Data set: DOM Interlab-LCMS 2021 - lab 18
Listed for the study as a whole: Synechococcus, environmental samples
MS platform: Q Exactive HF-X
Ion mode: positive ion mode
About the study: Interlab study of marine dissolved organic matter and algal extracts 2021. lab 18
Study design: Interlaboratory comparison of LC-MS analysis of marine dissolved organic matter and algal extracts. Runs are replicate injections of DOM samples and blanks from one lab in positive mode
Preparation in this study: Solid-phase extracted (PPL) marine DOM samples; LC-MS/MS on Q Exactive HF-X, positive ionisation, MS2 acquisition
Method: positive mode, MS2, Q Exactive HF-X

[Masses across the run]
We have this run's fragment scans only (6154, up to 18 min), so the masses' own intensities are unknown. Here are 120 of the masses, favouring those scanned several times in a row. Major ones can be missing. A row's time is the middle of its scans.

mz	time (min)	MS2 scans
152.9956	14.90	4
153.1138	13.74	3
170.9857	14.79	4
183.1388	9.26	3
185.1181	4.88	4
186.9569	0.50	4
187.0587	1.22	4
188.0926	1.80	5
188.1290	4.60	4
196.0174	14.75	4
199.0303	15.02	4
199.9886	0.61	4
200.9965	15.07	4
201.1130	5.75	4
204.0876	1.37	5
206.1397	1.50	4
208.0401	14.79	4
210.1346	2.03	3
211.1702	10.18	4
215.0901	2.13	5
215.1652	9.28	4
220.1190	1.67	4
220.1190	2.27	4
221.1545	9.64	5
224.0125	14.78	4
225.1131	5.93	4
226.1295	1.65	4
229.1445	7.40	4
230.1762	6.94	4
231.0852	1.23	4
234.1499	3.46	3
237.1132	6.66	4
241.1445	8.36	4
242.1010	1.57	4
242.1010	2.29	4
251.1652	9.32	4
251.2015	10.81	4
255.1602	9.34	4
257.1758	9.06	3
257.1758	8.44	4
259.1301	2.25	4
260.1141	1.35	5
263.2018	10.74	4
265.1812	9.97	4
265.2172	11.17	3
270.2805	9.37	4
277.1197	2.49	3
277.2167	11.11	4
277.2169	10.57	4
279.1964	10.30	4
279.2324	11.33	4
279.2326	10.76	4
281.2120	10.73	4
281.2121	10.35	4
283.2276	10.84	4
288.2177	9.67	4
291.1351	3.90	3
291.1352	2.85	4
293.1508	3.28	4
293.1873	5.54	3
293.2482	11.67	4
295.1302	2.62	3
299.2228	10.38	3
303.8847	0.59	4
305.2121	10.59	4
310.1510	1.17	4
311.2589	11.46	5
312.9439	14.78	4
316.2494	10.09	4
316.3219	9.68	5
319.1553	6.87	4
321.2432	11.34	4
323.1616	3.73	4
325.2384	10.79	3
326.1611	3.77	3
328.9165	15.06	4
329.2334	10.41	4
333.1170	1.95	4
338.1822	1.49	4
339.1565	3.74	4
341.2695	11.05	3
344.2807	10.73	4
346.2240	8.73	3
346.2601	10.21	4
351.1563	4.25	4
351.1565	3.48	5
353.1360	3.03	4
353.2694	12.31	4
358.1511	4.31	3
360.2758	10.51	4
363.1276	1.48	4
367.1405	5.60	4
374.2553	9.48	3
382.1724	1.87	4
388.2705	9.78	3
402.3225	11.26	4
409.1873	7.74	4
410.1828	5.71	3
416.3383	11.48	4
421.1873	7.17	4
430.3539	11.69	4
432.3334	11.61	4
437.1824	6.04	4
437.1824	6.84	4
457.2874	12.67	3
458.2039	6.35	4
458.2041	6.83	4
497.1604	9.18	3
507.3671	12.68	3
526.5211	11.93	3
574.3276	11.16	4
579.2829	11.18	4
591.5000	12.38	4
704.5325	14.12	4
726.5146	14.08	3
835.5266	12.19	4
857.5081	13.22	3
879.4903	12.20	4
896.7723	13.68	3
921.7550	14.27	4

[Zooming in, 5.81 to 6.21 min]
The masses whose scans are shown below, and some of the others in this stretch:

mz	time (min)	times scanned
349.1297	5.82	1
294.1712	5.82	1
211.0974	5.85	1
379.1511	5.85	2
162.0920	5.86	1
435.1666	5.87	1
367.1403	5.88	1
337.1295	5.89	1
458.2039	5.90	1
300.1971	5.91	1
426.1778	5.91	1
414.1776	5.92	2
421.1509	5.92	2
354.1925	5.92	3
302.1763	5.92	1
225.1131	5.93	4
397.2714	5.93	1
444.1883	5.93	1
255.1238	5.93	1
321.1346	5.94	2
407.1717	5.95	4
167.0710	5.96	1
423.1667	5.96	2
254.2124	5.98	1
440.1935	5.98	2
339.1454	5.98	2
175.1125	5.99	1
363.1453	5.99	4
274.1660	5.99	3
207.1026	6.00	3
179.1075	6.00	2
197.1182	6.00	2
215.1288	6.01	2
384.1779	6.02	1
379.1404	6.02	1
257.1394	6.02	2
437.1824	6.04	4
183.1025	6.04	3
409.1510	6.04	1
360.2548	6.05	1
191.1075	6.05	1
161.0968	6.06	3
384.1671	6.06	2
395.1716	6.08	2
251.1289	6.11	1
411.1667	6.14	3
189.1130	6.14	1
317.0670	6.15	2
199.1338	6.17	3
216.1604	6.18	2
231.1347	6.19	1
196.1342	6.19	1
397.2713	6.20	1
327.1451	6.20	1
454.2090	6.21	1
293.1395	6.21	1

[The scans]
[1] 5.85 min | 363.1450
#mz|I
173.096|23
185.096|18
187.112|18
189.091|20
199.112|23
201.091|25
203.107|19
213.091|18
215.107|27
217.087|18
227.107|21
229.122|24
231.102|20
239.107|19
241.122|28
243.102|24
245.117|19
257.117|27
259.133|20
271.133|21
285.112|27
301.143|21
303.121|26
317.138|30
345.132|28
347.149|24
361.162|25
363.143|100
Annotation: Ion formula C19H23O7+; adduct and structure open. (p = 0.99).
Assigned peaks: 363.143 = C19H23O7+ (precursor); 345.132 = C19H21O6+ loss of H2O; 317.138 = C18H21O5+ loss of CH2O2; 301.143 = C18H21O4+ loss of CH2O3; 285.112 = C17H17O4+ loss of C2H6O3; 271.133 = C17H19O3+ loss of C2H4O4; 259.133 = C16H19O3+; 257.117 = C16H17O3+; 245.117 = C15H17O3+; 243.102 = C15H15O3+; 241.122 = C16H17O2+; 239.107 = C16H15O2+; 231.102 = C14H15O3+; 229.122 = C15H17O2+; 227.107 = C15H15O2+; 217.087 = C13H13O3+; 215.107 = C14H15O2+; 213.091 = C14H13O2+; 203.107 = C13H15O2+; 201.091 = C13H13O2+; 199.112 = C14H15O+; 189.091 = C12H13O2+; 187.112 = C13H15O+; 185.096 = C13H13O+; 173.096 = C12H13O+

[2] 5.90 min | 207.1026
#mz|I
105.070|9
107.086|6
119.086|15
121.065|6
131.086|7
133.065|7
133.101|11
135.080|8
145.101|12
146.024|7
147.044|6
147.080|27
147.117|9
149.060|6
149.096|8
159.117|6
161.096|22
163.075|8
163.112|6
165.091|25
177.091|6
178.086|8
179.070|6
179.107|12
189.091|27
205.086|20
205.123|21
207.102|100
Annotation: Ion formula C12H15O3+; adduct and structure open. (p = 0.99).
Assigned peaks: 207.102 = C12H15O3+ (precursor); 189.091 = C12H13O2+ loss of H2O; 179.107 = C11H15O2+ loss of CO; 179.070 = C10H11O3+ loss of C2H4; 177.091 = C11H13O2+ loss of CH2O; 165.091 = C10H13O2+ loss of C2H2O; 163.112 = C11H15O+ loss of CO2; 163.075 = C10H11O2+ loss of C2H4O; 161.096 = C11H13O+ loss of CH2O2; 149.096 = C10H13O+ loss of C2H2O2; 149.060 = C9H9O2+ loss of C3H6O; 147.080 = C10H11O+ loss of C2H4O2; 147.044 = C9H7O2+ loss of C3H8O; 145.101 = C11H13+ loss of CH2O3; 135.080 = C9H11O+ loss of C3H4O2; 133.101 = C10H13+ loss of C2H2O3; 133.065 = C9H9O+ loss of C3H6O2; 131.086 = C10H11+ loss of C2H4O3; 121.065 = C8H9O+ loss of C4H6O2; 119.086 = C9H11+ loss of C3H4O3; 107.086 = C8H11+; 105.070 = C8H9+

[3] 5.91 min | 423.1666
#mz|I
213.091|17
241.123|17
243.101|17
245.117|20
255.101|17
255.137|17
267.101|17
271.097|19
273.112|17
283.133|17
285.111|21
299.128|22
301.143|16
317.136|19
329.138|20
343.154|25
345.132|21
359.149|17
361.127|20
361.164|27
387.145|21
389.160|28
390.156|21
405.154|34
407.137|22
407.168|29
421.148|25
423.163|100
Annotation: Ion formula C21H27O9+; adduct and structure open. (p = 0.94).
Assigned peaks: 423.163 = C21H27O9+ (precursor); 407.137 = C20H23O9+ loss of CH4; 405.154 = C21H25O8+ loss of H2O; 387.145 = C21H23O7+ loss of 2 H2O; 361.164 = C20H25O6+ loss of CH2O3; 361.127 = C19H21O7+ loss of C2H6O2; 359.149 = C20H23O6+ loss of CH2O2 + H2O; 343.154 = C20H23O5+ loss of CH4O4; 329.138 = C19H21O5+ loss of C2H6O4; 301.143 = C18H21O4+; 299.128 = C18H19O4+; 285.111 = C17H17O4+; 283.133 = C18H19O3+; 273.112 = C16H17O4+; 271.097 = C16H15O4+; 255.137 = C17H19O2+; 255.101 = C16H15O3+; 245.117 = C15H17O3+; 243.101 = C15H15O3+; 241.123 = C16H17O2+; 213.091 = C14H13O2+

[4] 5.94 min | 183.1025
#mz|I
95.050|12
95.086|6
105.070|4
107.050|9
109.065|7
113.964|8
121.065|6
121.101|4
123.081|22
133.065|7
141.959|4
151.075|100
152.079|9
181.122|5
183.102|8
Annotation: Ion formula C10H15O3+; adduct and structure open. May be an in-source fragment. (p = 1.00).
Assigned peaks: 183.102 = C10H15O3+ (precursor); 151.075 = C9H11O2+ loss of CH4O; 133.065 = C9H9O+; 123.081 = C8H11O+ loss of C2H4O2; 121.065 = C8H9O+ loss of C2H6O2; 109.065 = C7H9O+ loss of C3H6O2; 107.050 = C7H7O+ loss of C3H8O2; 105.070 = C8H9+ loss of C2H6O3; 95.086 = C7H11+ loss of C3H4O3; 95.050 = C6H7O+ loss of C4H8O2

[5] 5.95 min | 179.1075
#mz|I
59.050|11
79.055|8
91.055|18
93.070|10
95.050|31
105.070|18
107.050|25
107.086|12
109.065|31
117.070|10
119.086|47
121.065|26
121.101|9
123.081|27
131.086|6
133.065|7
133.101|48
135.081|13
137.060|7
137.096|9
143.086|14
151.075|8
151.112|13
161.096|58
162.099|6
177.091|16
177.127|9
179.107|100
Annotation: Ion formula C11H15O2+; adduct and structure open. (p = 1.00).
Assigned peaks: 179.107 = C11H15O2+ (precursor); 161.096 = C11H13O+ loss of H2O; 151.112 = C10H15O+ loss of CO; 151.075 = C9H11O2+ loss of C2H4; 143.086 = C11H11+ loss of 2 H2O; 137.096 = C9H13O+ loss of C2H2O; 137.060 = C8H9O2+ loss of C3H6; 135.081 = C9H11O+ loss of C2H4O; 133.101 = C10H13+ loss of CH2O2; 133.065 = C9H9O+ loss of C2H6O; 131.086 = C10H11+ loss of CH4O2; 123.081 = C8H11O+ loss of C3H4O; 121.065 = C8H9O+ loss of C3H6O; 119.086 = C9H11+ loss of C2H4O2; 117.070 = C9H9+ loss of C2H6O2; 109.065 = C7H9O+ loss of C4H6O; 107.086 = C8H11+ loss of C3H4O2; 107.050 = C7H7O+ loss of C4H8O; 105.070 = C8H9+ loss of C3H6O2; 95.050 = C6H7O+ loss of C5H8O; 93.070 = C7H9+ loss of C4H6O2; 91.055 = C7H7+ loss of C4H8O2; 79.055 = C6H7+; 59.050 = C3H7O+

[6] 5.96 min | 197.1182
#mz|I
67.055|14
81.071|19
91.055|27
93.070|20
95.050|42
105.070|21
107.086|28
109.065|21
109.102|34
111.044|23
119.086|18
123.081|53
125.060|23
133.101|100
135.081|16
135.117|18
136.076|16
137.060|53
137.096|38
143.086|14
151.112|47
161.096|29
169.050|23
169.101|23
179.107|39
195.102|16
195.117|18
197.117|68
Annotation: Ion formula C11H17O3+; adduct and structure open. (p = 1.00).
Assigned peaks: 197.117 = C11H17O3+ (precursor); 179.107 = C11H15O2+ loss of H2O; 161.096 = C11H13O+ loss of 2 H2O; 151.112 = C10H15O+ loss of CH2O2; 143.086 = C11H11+ loss of 3 H2O; 137.096 = C9H13O+ loss of C2H4O2; 137.060 = C8H9O2+ loss of C3H8O; 135.117 = C10H15+ loss of CH2O3; 135.081 = C9H11O+ loss of C2H6O2; 133.101 = C10H13+ loss of CH2O2 + H2O; 125.060 = C7H9O2+ loss of C4H8O; 123.081 = C8H11O+ loss of C3H6O2; 119.086 = C9H11+ loss of C2H6O3; 111.044 = C6H7O2+ loss of C5H10O; 109.102 = C8H13+ loss of C3H4O3; 109.065 = C7H9O+ loss of C4H8O2; 107.086 = C8H11+ loss of C3H6O3; 105.070 = C8H9+ loss of C3H8O3; 95.050 = C6H7O+; 93.070 = C7H9+; 91.055 = C7H7+; 81.071 = C6H9+; 67.055 = C5H7+

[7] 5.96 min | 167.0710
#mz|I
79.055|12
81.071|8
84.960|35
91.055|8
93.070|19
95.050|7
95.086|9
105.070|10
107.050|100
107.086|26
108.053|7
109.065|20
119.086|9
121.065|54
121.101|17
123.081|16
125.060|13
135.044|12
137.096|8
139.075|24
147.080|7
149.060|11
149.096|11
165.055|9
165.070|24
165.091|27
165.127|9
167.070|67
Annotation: Ion formula C9H11O3+; adduct and structure open. (p = 1.00).
Assigned peaks: 167.070 = C9H11O3+ (precursor); 149.060 = C9H9O2+ loss of H2O; 139.075 = C8H11O2+ loss of CO; 135.044 = C8H7O2+ loss of CH4O; 125.060 = C7H9O2+ loss of C2H2O; 123.081 = C8H11O+ loss of CO2; 121.065 = C8H9O+ loss of CH2O2; 109.065 = C7H9O+ loss of C2H2O2; 107.050 = C7H7O+ loss of C2H4O2; 105.070 = C8H9+ loss of CH2O3; 95.086 = C7H11+ loss of C2O3; 95.050 = C6H7O+ loss of C3H4O2; 93.070 = C7H9+ loss of C2H2O3; 91.055 = C7H7+ loss of C2H4O3; 81.071 = C6H9+ loss of C3H2O3; 79.055 = C6H7+ loss of C3H4O3

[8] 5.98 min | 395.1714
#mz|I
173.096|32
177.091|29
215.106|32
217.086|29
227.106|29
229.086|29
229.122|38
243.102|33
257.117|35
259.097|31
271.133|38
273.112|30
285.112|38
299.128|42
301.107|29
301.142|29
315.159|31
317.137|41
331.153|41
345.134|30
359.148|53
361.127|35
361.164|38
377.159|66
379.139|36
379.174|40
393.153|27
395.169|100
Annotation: Ion formula C20H27O8+; adduct and structure open. (p = 0.99).
Assigned peaks: 395.169 = C20H27O8+ (precursor); 379.139 = C19H23O8+ loss of CH4; 377.159 = C20H25O7+ loss of H2O; 361.127 = C19H21O7+; 359.148 = C20H23O6+ loss of 2 H2O; 345.134 = C19H21O6+; 331.153 = C19H23O5+ loss of CH2O2 + H2O; 317.137 = C18H21O5+ loss of C2H6O3; 315.159 = C19H23O4+ loss of CH4O4; 301.107 = C17H17O5+; 299.128 = C18H19O4+; 285.112 = C17H17O4+; 273.112 = C16H17O4+; 271.133 = C17H19O3+; 259.097 = C15H15O4+; 257.117 = C16H17O3+; 243.102 = C15H15O3+; 229.122 = C15H17O2+; 229.086 = C14H13O3+; 227.106 = C15H15O2+; 217.086 = C13H13O3+; 215.106 = C14H15O2+; 177.091 = C11H13O2+; 173.096 = C12H13O+

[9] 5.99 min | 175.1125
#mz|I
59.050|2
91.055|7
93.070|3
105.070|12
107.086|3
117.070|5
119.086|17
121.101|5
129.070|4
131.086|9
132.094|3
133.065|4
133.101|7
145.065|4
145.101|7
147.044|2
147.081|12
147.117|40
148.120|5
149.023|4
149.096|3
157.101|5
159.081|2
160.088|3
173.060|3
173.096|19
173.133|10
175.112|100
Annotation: Ion formula C12H15O+; adduct and structure open. (p = 1.00).
Assigned peaks: 175.112 = C12H15O+ (precursor); 159.081 = C11H11O+ loss of CH4; 157.101 = C12H13+ loss of H2O; 149.096 = C10H13O+ loss of C2H2; 147.117 = C11H15+ loss of CO; 147.081 = C10H11O+ loss of C2H4; 145.101 = C11H13+ loss of CH2O; 145.065 = C10H9O+ loss of C2H6; 133.101 = C10H13+ loss of C2H2O; 133.065 = C9H9O+ loss of C3H6; 131.086 = C10H11+ loss of C2H4O; 129.070 = C10H9+ loss of C2H6O; 119.086 = C9H11+ loss of C3H4O; 117.070 = C9H9+ loss of C3H6O; 107.086 = C8H11+ loss of C4H4O; 105.070 = C8H9+ loss of C4H6O; 93.070 = C7H9+ loss of C5H6O; 91.055 = C7H7+ loss of C5H8O; 59.050 = C3H7O+

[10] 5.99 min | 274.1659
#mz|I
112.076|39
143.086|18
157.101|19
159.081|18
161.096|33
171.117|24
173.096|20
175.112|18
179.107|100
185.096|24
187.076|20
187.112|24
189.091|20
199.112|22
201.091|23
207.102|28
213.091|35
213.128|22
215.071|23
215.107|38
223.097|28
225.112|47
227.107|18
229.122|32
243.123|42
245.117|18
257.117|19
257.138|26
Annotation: Ion formula C13H24NO5+; adduct and structure open. (p = 0.98).
Assigned peaks: 257.138 = C13H21O5+ loss of NH3; 243.123 = C12H19O5+ loss of CH5N; 225.112 = C12H17O4+; 207.102 = C12H15O3+; 189.091 = C12H13O2+; 185.096 = C13H13O+; 179.107 = C11H15O2+; 175.112 = C12H15O+; 173.096 = C12H13O+; 161.096 = C11H13O+; 159.081 = C11H11O+; 157.101 = C12H13+; 143.086 = C11H11+

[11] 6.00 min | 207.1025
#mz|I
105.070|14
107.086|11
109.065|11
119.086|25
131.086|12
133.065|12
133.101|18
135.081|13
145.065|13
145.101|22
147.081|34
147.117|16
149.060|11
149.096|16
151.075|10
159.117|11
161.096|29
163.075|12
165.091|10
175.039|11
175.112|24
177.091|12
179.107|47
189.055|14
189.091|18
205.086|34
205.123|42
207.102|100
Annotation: Ion formula C12H15O3+; adduct and structure open. (p = 1.00).
Assigned peaks: 207.102 = C12H15O3+ (precursor); 189.091 = C12H13O2+ loss of H2O; 179.107 = C11H15O2+ loss of CO; 177.091 = C11H13O2+ loss of CH2O; 165.091 = C10H13O2+ loss of C2H2O; 163.075 = C10H11O2+ loss of C2H4O; 161.096 = C11H13O+ loss of CH2O2; 151.075 = C9H11O2+ loss of C3H4O; 149.096 = C10H13O+ loss of C2H2O2; 149.060 = C9H9O2+ loss of C3H6O; 147.081 = C10H11O+ loss of C2H4O2; 145.101 = C11H13+ loss of CH2O3; 145.065 = C10H9O+ loss of C2H6O2; 135.081 = C9H11O+ loss of C3H4O2; 133.101 = C10H13+ loss of C2H2O3; 133.065 = C9H9O+ loss of C3H6O2; 131.086 = C10H11+ loss of C2H4O3; 119.086 = C9H11+ loss of C3H4O3; 109.065 = C7H9O+ loss of C5H6O2; 107.086 = C8H11+; 105.070 = C8H9+

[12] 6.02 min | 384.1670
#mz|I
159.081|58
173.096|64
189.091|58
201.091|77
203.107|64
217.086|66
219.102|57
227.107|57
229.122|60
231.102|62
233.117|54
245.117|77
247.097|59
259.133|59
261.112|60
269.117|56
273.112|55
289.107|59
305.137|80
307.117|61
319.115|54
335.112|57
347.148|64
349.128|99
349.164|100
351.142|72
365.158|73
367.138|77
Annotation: Tentative composition C18H26NO8+. (p = 0.58).
Assigned peaks: 367.138 = C18H23O8+ loss of NH3; 349.128 = C18H21O7+ loss of H2O + NH3; 335.112 = C17H19O7+; 307.117 = C16H19O6+ loss of C2H7NO2; 305.137 = C17H21O5+ loss of CH5NO3; 289.107 = C16H17O5+; 273.112 = C16H17O4+; 269.117 = C17H17O3+; 261.112 = C15H17O4+; 259.133 = C16H19O3+; 247.097 = C14H15O4+; 245.117 = C15H17O3+; 233.117 = C14H17O3+; 231.102 = C14H15O3+; 229.122 = C15H17O2+; 227.107 = C15H15O2+; 219.102 = C13H15O3+; 217.086 = C13H13O3+; 203.107 = C13H15O2+; 201.091 = C13H13O2+; 189.091 = C12H13O2+; 173.096 = C12H13O+; 159.081 = C11H11O+
Possible structures for C18H22O8 [M+NH4]+ (probability): C=C1C(=O)OC2C1C(OC(C)=O)CC(OC(C)=O)=CCCC1(CO)OC21: 0.06; CC(=O)OC1C(O)C2OC3C=C(C)C(=O)CC3(OC(C)=O)C1(C)C21CO1: 0.04; other: 0.90

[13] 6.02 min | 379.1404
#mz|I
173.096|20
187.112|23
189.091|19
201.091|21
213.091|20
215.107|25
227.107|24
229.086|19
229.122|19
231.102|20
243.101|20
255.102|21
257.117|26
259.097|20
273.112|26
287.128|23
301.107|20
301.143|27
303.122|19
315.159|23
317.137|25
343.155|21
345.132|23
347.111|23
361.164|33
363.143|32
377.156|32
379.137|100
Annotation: Tentative composition C19H23O8+. (p = 0.79).
Assigned peaks: 379.137 = C19H23O8+ (precursor); 317.137 = C18H21O5+ loss of CH2O3; 303.122 = C17H19O5+ loss of C2H4O3; 301.143 = C18H21O4+ loss of CH2O4; 301.107 = C17H17O5+ loss of C2H6O3; 287.128 = C17H19O4+ loss of C2H4O4; 273.112 = C16H17O4+; 259.097 = C15H15O4+; 257.117 = C16H17O3+; 255.102 = C16H15O3+; 243.101 = C15H15O3+; 231.102 = C14H15O3+; 229.122 = C15H17O2+; 229.086 = C14H13O3+; 227.107 = C15H15O2+; 215.107 = C14H15O2+; 213.091 = C14H13O2+; 201.091 = C13H13O2+; 189.091 = C12H13O2+; 187.112 = C13H15O+; 173.096 = C12H13O+

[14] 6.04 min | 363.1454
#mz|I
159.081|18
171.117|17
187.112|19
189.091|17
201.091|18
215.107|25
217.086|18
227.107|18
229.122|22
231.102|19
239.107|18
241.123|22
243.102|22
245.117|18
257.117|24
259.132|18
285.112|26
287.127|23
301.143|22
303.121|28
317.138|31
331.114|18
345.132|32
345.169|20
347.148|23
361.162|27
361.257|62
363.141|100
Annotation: Precursor loses CH2O2 to 317.138, C5H8O4 to 231.102, C6H10O5 to 201.091, C6H8O6 to 187.112. Small ions: 171.117 C13H15+.

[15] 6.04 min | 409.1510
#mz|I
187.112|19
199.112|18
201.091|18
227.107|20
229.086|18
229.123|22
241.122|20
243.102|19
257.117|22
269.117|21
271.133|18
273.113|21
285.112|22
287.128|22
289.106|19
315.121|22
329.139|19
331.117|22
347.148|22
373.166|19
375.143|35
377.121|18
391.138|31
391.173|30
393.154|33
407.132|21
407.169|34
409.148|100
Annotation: Likely formula C20H24O9 ([M+H]+, ion C20H25O9+). (p = 0.96).
Assigned peaks: 409.148 = C20H25O9+ (precursor); 391.138 = C20H23O8+ loss of H2O; 347.148 = C19H23O6+ loss of CH2O3; 331.117 = C18H19O6+ loss of C2H6O3; 329.139 = C19H21O5+ loss of CH4O4; 289.106 = C16H17O5+; 287.128 = C17H19O4+; 285.112 = C17H17O4+; 273.113 = C16H17O4+; 271.133 = C17H19O3+; 269.117 = C17H17O3+; 257.117 = C16H17O3+; 243.102 = C15H15O3+; 241.122 = C16H17O2+; 229.123 = C15H17O2+; 229.086 = C14H13O3+; 227.107 = C15H15O2+; 201.091 = C13H13O2+; 199.112 = C14H15O+; 187.112 = C13H15O+

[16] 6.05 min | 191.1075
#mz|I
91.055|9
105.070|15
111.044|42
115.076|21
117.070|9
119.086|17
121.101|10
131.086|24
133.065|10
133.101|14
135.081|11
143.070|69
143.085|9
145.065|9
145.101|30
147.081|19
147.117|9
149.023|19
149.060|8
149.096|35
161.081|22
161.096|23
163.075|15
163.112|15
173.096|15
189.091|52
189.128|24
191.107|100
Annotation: Ion formula C12H15O2+; adduct and structure open. (p = 1.00).
Assigned peaks: 191.107 = C12H15O2+ (precursor); 173.096 = C12H13O+ loss of H2O; 163.112 = C11H15O+ loss of CO; 163.075 = C10H11O2+ loss of C2H4; 161.096 = C11H13O+ loss of CH2O; 149.096 = C10H13O+ loss of C2H2O; 149.060 = C9H9O2+ loss of C3H6; 147.117 = C11H15+ loss of CO2; 147.081 = C10H11O+ loss of C2H4O; 145.101 = C11H13+ loss of CH2O2; 145.065 = C10H9O+ loss of C2H6O; 143.085 = C11H11+ loss of CH4O2; 135.081 = C9H11O+ loss of C3H4O; 133.101 = C10H13+ loss of C2H2O2; 133.065 = C9H9O+ loss of C3H6O; 131.086 = C10H11+ loss of C2H4O2; 119.086 = C9H11+ loss of C3H4O2; 117.070 = C9H9+ loss of C3H6O2; 115.076 = C6H11O2+ loss of C6H4; 111.044 = C6H7O2+ loss of C6H8; 105.070 = C8H9+ loss of C4H6O2; 91.055 = C7H7+

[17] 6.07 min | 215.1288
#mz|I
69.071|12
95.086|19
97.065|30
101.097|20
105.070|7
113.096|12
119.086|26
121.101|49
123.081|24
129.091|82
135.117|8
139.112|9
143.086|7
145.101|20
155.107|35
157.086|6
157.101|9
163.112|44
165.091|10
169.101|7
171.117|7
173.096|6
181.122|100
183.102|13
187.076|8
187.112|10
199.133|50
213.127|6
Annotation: Ion formula C11H19O4+; adduct and structure open. (p = 0.99).
Assigned peaks: 183.102 = C10H15O3+ loss of CH4O; 165.091 = C10H13O2+; 157.086 = C8H13O3+ loss of C3H6O; 155.107 = C9H15O2+ loss of C2H4O2; 143.086 = C11H11+; 139.112 = C9H15O+ loss of C2H4O3; 135.117 = C10H15+ loss of CH4O4; 129.091 = C7H13O2+ loss of C4H6O2; 123.081 = C8H11O+ loss of C3H8O3; 119.086 = C9H11+; 113.096 = C7H13O+; 105.070 = C8H9+; 101.097 = C6H13O+; 97.065 = C6H9O+; 95.086 = C7H11+; 69.071 = C5H9+

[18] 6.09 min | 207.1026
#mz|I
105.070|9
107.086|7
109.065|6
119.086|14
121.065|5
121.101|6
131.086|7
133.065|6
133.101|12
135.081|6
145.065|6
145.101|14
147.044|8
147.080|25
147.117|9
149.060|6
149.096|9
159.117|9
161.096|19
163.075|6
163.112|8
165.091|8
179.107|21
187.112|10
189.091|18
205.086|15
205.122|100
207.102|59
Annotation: Ion formula C12H15O3+; adduct and structure open. (p = 1.00).
Assigned peaks: 207.102 = C12H15O3+ (precursor); 189.091 = C12H13O2+ loss of H2O; 179.107 = C11H15O2+ loss of CO; 165.091 = C10H13O2+ loss of C2H2O; 163.112 = C11H15O+ loss of CO2; 163.075 = C10H11O2+ loss of C2H4O; 161.096 = C11H13O+ loss of CH2O2; 149.096 = C10H13O+ loss of C2H2O2; 149.060 = C9H9O2+ loss of C3H6O; 147.080 = C10H11O+ loss of C2H4O2; 147.044 = C9H7O2+ loss of C3H8O; 145.101 = C11H13+ loss of CH2O3; 145.065 = C10H9O+ loss of C2H6O2; 135.081 = C9H11O+ loss of C3H4O2; 133.101 = C10H13+ loss of C2H2O3; 133.065 = C9H9O+ loss of C3H6O2; 131.086 = C10H11+ loss of C2H4O3; 121.065 = C8H9O+ loss of C4H6O2; 119.086 = C9H11+ loss of C3H4O3; 109.065 = C7H9O+ loss of C5H6O2; 107.086 = C8H11+; 105.070 = C8H9+

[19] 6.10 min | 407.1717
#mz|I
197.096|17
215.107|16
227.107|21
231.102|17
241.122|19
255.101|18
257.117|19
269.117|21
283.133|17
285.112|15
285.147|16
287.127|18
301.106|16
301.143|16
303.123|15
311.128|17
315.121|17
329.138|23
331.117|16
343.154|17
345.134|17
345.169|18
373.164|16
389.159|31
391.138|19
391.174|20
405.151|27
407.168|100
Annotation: Likely formula C21H26O8 ([M+H]+, ion C21H27O8+). (p = 0.84).
Assigned peaks: 407.168 = C21H27O8+ (precursor); 391.138 = C20H23O8+ loss of CH4; 389.159 = C21H25O7+ loss of H2O; 345.169 = C20H25O5+ loss of CH2O3; 345.134 = C19H21O6+ loss of C2H6O2; 343.154 = C20H23O5+ loss of CH2O2 + H2O; 331.117 = C18H19O6+ loss of C3H8O2; 329.138 = C19H21O5+ loss of C2H6O3; 311.128 = C19H19O4+; 303.123 = C17H19O5+; 301.143 = C18H21O4+; 301.106 = C17H17O5+; 287.127 = C17H19O4+; 285.147 = C18H21O3+; 285.112 = C17H17O4+; 283.133 = C18H19O3+; 269.117 = C17H17O3+; 257.117 = C16H17O3+; 255.101 = C16H15O3+; 241.122 = C16H17O2+; 231.102 = C14H15O3+; 227.107 = C15H15O2+; 215.107 = C14H15O2+; 197.096 = C14H13O+
Possible structures for C21H26O8 [M+H]+ (probability): Ailantinol A, COC(=O)C(C)C1CC(=O)OC2CC3C(C)=CC(=O)C(O)C3(C)C3C(=O)OCC213: 0.19; C=C1C(O)C2(O)OCC34C(CC5C(C)=CC(=O)C(O)C5(C)C23)OC(=O)C(OC)C14: 0.03; other: 0.78

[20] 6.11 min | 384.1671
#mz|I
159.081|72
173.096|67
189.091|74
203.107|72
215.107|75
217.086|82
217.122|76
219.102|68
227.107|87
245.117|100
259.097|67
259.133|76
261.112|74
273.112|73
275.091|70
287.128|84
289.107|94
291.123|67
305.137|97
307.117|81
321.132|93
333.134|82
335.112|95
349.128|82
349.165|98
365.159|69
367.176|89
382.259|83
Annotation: Tentative composition C18H26NO8+. (p = 0.80).
Assigned peaks: 349.128 = C18H21O7+ loss of H2O + NH3; 335.112 = C17H19O7+; 321.132 = C17H21O6+ loss of CH5NO2; 307.117 = C16H19O6+ loss of C2H7NO2; 291.123 = C16H19O5+ loss of C2H7NO3; 289.107 = C16H17O5+; 287.128 = C17H19O4+; 275.091 = C15H15O5+; 273.112 = C16H17O4+; 261.112 = C15H17O4+; 259.133 = C16H19O3+; 259.097 = C15H15O4+; 245.117 = C15H17O3+; 227.107 = C15H15O2+; 219.102 = C13H15O3+; 217.122 = C14H17O2+; 217.086 = C13H13O3+; 215.107 = C14H15O2+; 203.107 = C13H15O2+; 189.091 = C12H13O2+; 173.096 = C12H13O+; 159.081 = C11H11O+

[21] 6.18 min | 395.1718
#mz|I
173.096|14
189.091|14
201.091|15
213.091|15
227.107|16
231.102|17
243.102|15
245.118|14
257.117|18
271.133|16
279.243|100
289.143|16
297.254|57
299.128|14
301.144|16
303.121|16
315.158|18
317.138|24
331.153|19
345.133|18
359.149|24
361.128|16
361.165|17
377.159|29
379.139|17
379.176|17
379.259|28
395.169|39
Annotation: Likely formula C20H26O8 ([M+H]+, ion C20H27O8+). (p = 0.97).
Assigned peaks: 395.169 = C20H27O8+ (precursor); 379.139 = C19H23O8+ loss of CH4; 377.159 = C20H25O7+ loss of H2O; 361.128 = C19H21O7+; 359.149 = C20H23O6+ loss of 2 H2O; 345.133 = C19H21O6+; 331.153 = C19H23O5+ loss of CH2O2 + H2O; 317.138 = C18H21O5+ loss of C2H6O3; 315.158 = C19H23O4+ loss of CH4O4; 301.144 = C18H21O4+ loss of C2H6O4; 299.128 = C18H19O4+; 289.143 = C17H21O4+; 271.133 = C17H19O3+; 257.117 = C16H17O3+; 245.118 = C15H17O3+; 243.102 = C15H15O3+; 231.102 = C14H15O3+; 227.107 = C15H15O2+; 213.091 = C14H13O2+; 201.091 = C13H13O2+; 189.091 = C12H13O2+; 173.096 = C12H13O+

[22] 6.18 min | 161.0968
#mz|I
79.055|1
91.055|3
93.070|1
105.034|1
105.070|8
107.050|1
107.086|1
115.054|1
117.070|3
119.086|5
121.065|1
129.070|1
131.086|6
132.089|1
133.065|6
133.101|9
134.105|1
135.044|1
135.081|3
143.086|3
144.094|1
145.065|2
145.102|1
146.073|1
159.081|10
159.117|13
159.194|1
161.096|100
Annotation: Ion formula C11H13O+; adduct and structure open. (p = 1.00).
Assigned peaks: 161.096 = C11H13O+ (precursor); 145.065 = C10H9O+ loss of CH4; 143.086 = C11H11+ loss of H2O; 135.081 = C9H11O+ loss of C2H2; 133.101 = C10H13+ loss of CO; 133.065 = C9H9O+ loss of C2H4; 131.086 = C10H11+ loss of CH2O; 129.070 = C10H9+ loss of CH4O; 121.065 = C8H9O+ loss of C3H4; 119.086 = C9H11+ loss of C2H2O; 117.070 = C9H9+ loss of C2H4O; 115.054 = C9H7+ loss of C2H6O; 107.086 = C8H11+ loss of C3H2O; 107.050 = C7H7O+ loss of C4H6; 105.070 = C8H9+ loss of C3H4O; 105.034 = C7H5O+ loss of C4H8; 93.070 = C7H9+ loss of C4H4O; 91.055 = C7H7+ loss of C4H6O; 79.055 = C6H7+ loss of C5H6O

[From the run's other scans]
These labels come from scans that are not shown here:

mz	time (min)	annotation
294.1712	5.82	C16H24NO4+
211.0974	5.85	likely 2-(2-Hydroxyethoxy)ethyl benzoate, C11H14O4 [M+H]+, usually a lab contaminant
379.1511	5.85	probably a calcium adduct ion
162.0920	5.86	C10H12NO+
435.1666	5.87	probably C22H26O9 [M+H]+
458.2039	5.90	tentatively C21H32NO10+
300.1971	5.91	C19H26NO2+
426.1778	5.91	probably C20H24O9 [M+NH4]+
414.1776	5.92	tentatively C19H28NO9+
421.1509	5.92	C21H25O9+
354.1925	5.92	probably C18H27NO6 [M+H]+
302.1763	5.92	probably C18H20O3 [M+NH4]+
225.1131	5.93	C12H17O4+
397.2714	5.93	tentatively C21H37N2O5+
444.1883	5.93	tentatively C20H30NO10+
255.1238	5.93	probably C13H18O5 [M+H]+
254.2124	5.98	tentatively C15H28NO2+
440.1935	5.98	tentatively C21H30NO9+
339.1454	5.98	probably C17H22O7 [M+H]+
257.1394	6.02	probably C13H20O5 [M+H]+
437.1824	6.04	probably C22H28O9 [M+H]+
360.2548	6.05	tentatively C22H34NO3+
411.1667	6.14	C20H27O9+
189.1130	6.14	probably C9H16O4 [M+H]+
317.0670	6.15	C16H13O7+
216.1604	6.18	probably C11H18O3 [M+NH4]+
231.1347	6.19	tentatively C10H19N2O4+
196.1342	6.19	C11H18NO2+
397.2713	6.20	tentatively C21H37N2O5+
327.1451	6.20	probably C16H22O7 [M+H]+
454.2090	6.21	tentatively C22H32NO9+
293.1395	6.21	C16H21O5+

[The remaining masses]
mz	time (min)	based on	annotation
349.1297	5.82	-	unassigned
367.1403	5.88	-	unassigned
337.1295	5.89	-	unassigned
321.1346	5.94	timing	probably [M+H-H2O]+ of the molecule that gives 339.1454 (C17H22O7)
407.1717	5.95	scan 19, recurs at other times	probably C21H26O8 [M+H]+ (perhaps background, or a peak's tail)
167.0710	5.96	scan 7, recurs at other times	C9H11O3+ (perhaps background, or a peak's tail)
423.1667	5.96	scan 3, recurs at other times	C21H27O9+ (perhaps background, or a peak's tail)
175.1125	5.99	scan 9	C12H15O+
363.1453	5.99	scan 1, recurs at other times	C19H23O7+ (perhaps background, or a peak's tail)
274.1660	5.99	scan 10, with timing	probably [M+NH4]+ of the molecule that gives 257.1394 (C13H20O5)
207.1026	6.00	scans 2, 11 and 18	C12H15O3+
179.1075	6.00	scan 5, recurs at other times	C11H15O2+ (perhaps background, or a peak's tail)
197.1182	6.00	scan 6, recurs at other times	C11H17O3+ (perhaps background, or a peak's tail)
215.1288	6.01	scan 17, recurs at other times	C11H19O4+ (perhaps background, or a peak's tail)
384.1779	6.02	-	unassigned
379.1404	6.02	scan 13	tentatively C19H23O8+
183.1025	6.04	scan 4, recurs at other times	C10H15O3+ (perhaps background, or a peak's tail)
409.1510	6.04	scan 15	probably C20H24O9 [M+H]+
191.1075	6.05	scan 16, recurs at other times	C12H15O2+ (perhaps background, or a peak's tail)
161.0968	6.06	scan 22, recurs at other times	C11H13O+ (perhaps background, or a peak's tail)
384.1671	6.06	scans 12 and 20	tentatively C18H26NO8+
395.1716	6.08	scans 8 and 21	probably C20H26O8 [M+H]+
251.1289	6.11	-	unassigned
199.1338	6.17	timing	probably [M+H]+ of the molecule that gives 216.1604 (C11H18O3)

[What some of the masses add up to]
- At 5.98 min, 2 masses probably come from one molecule, C17H22O7: 339.1454 [M+H]+ and 321.1346 [M+H-H2O]+.
- At 6.02 min, 2 masses probably come from one molecule, C13H20O5: 257.1394 [M+H]+ and 274.1660 [M+NH4]+.
- At 6.18 min, 2 masses probably come from one molecule, C11H18O3: 216.1604 [M+NH4]+ and 199.1338 [M+H]+.